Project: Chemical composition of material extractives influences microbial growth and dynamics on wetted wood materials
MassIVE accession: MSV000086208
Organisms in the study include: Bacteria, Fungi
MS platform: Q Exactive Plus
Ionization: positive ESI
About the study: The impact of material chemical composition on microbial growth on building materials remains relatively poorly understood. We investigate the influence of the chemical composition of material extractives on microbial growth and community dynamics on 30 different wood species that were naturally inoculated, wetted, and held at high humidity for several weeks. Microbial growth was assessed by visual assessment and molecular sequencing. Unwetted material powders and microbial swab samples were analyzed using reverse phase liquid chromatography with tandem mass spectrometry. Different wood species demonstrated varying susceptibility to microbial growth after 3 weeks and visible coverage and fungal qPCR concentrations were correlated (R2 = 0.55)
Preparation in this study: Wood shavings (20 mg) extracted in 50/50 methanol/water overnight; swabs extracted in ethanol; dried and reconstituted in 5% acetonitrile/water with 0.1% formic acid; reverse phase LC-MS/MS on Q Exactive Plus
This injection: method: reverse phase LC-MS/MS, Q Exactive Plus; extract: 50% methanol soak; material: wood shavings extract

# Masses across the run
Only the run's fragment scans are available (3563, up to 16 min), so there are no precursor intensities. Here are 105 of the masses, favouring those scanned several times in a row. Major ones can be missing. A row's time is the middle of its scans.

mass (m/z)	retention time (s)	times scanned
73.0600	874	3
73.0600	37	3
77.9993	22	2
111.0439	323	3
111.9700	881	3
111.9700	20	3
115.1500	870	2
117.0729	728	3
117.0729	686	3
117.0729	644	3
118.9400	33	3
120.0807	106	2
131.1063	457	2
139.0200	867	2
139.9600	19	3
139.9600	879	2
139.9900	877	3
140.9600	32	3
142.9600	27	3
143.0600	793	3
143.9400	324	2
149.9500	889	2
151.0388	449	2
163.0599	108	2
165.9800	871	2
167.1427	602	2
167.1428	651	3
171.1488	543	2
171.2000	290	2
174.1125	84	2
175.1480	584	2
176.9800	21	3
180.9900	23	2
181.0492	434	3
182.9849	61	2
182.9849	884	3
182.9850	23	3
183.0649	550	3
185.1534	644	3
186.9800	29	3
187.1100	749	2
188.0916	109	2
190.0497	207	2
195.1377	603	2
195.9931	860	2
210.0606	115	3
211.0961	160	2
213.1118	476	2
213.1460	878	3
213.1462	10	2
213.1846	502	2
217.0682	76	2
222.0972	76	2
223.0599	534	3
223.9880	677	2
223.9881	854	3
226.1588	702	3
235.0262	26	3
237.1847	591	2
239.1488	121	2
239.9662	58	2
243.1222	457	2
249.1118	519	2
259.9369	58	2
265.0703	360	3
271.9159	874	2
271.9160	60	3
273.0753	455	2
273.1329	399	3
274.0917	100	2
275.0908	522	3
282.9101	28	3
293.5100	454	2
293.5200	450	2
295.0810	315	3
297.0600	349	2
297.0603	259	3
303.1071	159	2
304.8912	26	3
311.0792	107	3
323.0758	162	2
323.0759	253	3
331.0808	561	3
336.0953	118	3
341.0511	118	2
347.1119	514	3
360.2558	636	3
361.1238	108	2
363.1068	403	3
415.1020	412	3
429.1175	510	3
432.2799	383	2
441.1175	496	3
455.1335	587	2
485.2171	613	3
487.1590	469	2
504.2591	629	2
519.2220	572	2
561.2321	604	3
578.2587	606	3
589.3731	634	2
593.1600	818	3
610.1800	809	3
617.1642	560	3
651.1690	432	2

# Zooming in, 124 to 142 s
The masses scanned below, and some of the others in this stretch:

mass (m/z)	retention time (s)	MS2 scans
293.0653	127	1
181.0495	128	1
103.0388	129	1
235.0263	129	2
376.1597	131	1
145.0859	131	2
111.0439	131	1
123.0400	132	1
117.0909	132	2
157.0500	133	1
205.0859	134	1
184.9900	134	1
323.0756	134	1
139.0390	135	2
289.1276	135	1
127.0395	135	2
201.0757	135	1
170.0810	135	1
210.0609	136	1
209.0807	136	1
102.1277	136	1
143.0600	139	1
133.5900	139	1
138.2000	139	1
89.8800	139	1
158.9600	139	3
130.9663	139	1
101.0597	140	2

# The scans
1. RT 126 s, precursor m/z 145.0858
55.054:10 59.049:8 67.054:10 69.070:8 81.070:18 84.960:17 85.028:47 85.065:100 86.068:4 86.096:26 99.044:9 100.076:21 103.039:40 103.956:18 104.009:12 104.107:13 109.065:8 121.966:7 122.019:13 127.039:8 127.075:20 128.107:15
Precursor loses H2O to 127.075, C3H6 to 103.039, C2H4O2 to 85.065, CH2O2 + H2O to 81.070. By mass alone: 127.075 C7H11O2+, 103.039 C4H7O3+, 100.076 C5H10NO+, 85.065 C5H9O+, 85.028 C4H5O2+, 81.070 C6H9+, 69.070 C5H9+, 67.054 C5H7+, 59.049 C3H7O+, 55.054 C4H7+.

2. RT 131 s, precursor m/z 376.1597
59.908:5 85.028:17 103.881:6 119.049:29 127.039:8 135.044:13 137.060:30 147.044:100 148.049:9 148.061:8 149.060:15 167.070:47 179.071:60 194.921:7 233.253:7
Ion C16H26NO9+, likely [M+NH4]+ of C16H22O9; structure open.
Candidates for C16H22O9 [M+NH4]+, with the chance of each:
COc1cc(C2OC3OC(CO)C(O)C(O)C3OC2CO)ccc1O, p=0.04
COc1cc(C2OC2CO)ccc1OC1OC(CO)C(O)C(O)C1O (in silico), p=0.04
COc1cc(C2OC3C(OC2CO)OC(CO)C(O)C3O)ccc1O, p=0.03
none of these, p=0.89
Assigned peaks:
179.071: C10H11O3+ loss of C6H15NO6
167.070: C9H11O3+
149.060: C9H9O2+
147.044: C9H7O2+
137.060: C8H9O2+
135.044: C8H7O2+
127.039: C6H7O3+
119.049: C8H7O+
85.028: C4H5O2+

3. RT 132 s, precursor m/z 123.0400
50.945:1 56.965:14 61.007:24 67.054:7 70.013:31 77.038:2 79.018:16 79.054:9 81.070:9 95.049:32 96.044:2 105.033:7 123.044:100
By mass alone: 67.054 C5H7+.

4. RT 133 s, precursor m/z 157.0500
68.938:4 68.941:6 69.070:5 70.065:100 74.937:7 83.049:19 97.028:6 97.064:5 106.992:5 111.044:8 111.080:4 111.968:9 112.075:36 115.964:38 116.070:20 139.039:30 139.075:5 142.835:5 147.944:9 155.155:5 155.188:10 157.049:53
Precursor loses H2O to 139.039, C2H2O3 to 83.049. By mass alone: 97.028 C5H5O2+, 69.070 C5H9+.

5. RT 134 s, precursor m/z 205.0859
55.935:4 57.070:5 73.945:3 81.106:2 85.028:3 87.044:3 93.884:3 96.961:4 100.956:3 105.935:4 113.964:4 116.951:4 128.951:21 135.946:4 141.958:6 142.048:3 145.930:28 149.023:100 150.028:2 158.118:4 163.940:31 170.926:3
[M+H-H2O]+ of C12H14O4; best candidate, uncertain: Monobutyl phthalate, CCCCOC(=O)c1ccccc1C(=O)O.
Candidates for C12H14O4 [M+H-H2O]+, with the chance of each:
Monobutyl phthalate, CCCCOC(=O)c1ccccc1C(=O)O, p=0.59
none of these, p=0.41
Assigned peaks:
149.023: C8H5O3+ loss of C4H8
57.070: C4H9+ loss of C8H4O3

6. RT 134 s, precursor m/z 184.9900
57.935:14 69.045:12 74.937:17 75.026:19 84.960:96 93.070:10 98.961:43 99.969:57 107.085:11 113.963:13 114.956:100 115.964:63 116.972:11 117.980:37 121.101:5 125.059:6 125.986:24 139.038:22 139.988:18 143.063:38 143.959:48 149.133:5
Reads as inorganic or metal-containing ion.

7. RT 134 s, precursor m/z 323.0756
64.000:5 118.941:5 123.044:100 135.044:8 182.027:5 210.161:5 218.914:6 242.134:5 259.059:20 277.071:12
Ion C15H15O8+, likely [M+H]+ of C15H14O8; structure open.
Assigned peaks:
277.071: C14H13O6+ loss of CH2O2
259.059: C14H11O5+ loss of CH2O2 + H2O
135.044: C8H7O2+ loss of C7H8O6
123.044: C7H7O2+

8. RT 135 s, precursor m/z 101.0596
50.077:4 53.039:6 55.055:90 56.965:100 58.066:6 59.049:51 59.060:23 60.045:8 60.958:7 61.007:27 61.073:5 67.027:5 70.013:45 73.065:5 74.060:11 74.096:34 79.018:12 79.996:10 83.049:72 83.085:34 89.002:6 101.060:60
Ion formula C5H9O2+; adduct and structure open. Possibly formed in the source.

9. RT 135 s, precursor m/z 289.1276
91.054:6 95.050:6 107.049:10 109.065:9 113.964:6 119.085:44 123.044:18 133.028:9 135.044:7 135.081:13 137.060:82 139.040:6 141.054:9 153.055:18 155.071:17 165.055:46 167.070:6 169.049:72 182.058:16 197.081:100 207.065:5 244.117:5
Tentative composition C13H21O7+.
Assigned peaks:
207.065: C11H11O4+
197.081: C10H13O4+ loss of C3H8O3
182.058: C9H10O4+•
169.049: C8H9O4+ loss of C5H12O3
167.070: C9H11O3+ loss of C4H10O4
155.071: C8H11O3+ loss of C5H10O4
153.055: C8H9O3+ loss of C5H12O4
141.054: C7H9O3+ loss of C6H12O4
139.040: C7H7O3+ loss of C6H14O4
137.060: C8H9O2+ loss of C5H12O5
135.081: C9H11O+ loss of C4H10O6
135.044: C8H7O2+
133.028: C8H5O2+
123.044: C7H7O2+ loss of C6H14O5
119.085: C9H11+ loss of C4H10O7
109.065: C7H9O+ loss of C6H12O6
107.049: C7H7O+ loss of C6H14O6
95.050: C6H7O+ loss of C7H14O6
91.054: C7H7+ loss of C6H14O7

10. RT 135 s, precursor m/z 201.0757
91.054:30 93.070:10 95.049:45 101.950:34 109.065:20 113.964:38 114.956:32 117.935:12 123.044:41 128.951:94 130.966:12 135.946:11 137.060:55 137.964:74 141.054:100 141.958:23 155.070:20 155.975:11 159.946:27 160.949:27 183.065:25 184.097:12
Ion C9H13O5+, likely [M+H]+ of C9H12O5; structure open.

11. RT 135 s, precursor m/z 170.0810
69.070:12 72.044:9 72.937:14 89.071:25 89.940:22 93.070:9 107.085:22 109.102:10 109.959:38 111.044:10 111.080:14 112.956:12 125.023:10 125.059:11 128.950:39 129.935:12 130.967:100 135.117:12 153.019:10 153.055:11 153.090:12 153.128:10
Ion formula C8H12NO3+; adduct and structure open. Some main peaks are unassigned, so the spectrum may be mixed.

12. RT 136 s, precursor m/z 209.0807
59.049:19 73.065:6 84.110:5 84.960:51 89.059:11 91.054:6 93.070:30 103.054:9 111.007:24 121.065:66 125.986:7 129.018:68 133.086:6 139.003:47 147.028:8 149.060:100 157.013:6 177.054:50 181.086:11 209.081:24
Ion formula C11H13O4+; adduct and structure open. This scan alone may not settle the call.
Assigned peaks:
209.081: C11H13O4+ precursor
181.086: C10H13O3+ loss of CO
177.054: C10H9O3+ loss of CH4O
149.060: C9H9O2+ loss of C2H4O2
129.018: C5H5O4+ loss of C6H8
121.065: C8H9O+ loss of C3H4O3
111.007: C5H3O3+ loss of C6H10O
103.054: C8H7+ loss of C3H6O4
93.070: C7H9+ loss of C4H4O4
91.054: C7H7+ loss of C4H6O4
89.059: C4H9O2+ loss of C7H4O2
73.065: C4H9O+ loss of C7H4O3
59.049: C3H7O+ loss of C8H6O3

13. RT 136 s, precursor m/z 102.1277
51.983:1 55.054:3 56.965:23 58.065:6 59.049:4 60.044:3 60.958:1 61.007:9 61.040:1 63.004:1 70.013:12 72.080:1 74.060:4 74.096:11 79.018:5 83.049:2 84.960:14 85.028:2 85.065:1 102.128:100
Ion formula C6H16N+; adduct and structure open.

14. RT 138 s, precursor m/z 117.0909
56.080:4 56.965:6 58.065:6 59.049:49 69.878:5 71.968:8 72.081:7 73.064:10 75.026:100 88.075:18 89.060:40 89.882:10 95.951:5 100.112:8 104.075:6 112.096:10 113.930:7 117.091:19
Ion formula C6H13O2+; adduct and structure open. This scan alone may not settle the call.

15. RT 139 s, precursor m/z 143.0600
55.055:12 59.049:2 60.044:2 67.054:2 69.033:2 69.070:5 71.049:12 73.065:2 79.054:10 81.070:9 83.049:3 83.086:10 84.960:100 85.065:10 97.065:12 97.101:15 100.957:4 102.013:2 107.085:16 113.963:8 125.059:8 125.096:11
No annotation.

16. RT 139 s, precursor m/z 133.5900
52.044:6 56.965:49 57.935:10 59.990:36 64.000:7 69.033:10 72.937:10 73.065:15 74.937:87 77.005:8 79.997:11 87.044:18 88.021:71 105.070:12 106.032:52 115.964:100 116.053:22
Reads as inorganic or metal-containing ion.

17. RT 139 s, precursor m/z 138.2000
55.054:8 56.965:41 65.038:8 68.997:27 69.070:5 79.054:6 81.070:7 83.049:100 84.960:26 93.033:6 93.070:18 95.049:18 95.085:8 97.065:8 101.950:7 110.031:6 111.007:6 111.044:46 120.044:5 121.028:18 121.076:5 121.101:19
Unknown.

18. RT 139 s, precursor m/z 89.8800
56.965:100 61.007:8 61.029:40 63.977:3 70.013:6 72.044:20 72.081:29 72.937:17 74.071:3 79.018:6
No annotation.

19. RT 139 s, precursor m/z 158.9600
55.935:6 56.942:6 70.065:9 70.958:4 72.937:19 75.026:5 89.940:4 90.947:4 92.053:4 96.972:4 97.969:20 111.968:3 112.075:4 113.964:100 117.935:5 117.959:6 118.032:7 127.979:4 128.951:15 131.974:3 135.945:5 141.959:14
Reads as inorganic or metal-containing ion.

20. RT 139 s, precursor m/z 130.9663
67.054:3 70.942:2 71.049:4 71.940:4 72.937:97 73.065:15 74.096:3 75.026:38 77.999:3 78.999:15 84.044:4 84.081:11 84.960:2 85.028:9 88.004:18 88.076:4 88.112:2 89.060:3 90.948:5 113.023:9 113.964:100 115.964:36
Likely iron adduct ion: FeC2H5NO2+.

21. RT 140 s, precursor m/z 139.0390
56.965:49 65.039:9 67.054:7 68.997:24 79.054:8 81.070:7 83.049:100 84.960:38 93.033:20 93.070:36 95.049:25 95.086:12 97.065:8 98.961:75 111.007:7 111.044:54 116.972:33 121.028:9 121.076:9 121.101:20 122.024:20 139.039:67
Ion formula C7H7O3+; adduct and structure open.

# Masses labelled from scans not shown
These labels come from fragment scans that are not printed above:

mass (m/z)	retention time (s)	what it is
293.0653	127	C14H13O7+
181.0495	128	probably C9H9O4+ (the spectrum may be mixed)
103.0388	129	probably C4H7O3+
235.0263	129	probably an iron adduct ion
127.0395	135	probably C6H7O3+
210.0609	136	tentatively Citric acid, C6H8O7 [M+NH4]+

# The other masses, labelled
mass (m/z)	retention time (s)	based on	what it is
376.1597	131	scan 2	probably C16H22O9 [M+NH4]+
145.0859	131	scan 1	no label
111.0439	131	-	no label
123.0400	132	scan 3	no label
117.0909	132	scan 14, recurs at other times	probably C6H13O2+ (perhaps background, or a peak's tail)
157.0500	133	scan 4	no label
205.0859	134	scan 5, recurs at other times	tentatively Monobutyl phthalate, C12H14O4 [M+H-H2O]+, usually a lab contaminant (perhaps background, or a peak's tail)
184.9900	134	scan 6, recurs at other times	probably an inorganic or metal-containing ion (perhaps background, or a peak's tail)
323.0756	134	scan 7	probably C15H14O8 [M+H]+
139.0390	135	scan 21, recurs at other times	probably C7H7O3+ (perhaps background, or a peak's tail)
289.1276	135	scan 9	tentatively C13H21O7+
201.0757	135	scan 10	probably C9H12O5 [M+H]+
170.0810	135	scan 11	probably C8H12NO3+ (the spectrum may be mixed)
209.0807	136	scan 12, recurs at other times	probably C11H13O4+ (perhaps background, or a peak's tail)
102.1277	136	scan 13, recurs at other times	probably C6H16N+ (perhaps background, or a peak's tail)
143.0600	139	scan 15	no label
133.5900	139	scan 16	probably an inorganic or metal-containing ion
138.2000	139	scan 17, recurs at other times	no label (perhaps background, or a peak's tail)
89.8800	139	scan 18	no label
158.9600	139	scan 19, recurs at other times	probably an inorganic or metal-containing ion (perhaps background, or a peak's tail)
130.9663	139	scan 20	probably an iron adduct ion
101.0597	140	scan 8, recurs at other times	probably C5H9O2+ (perhaps background, or a peak's tail)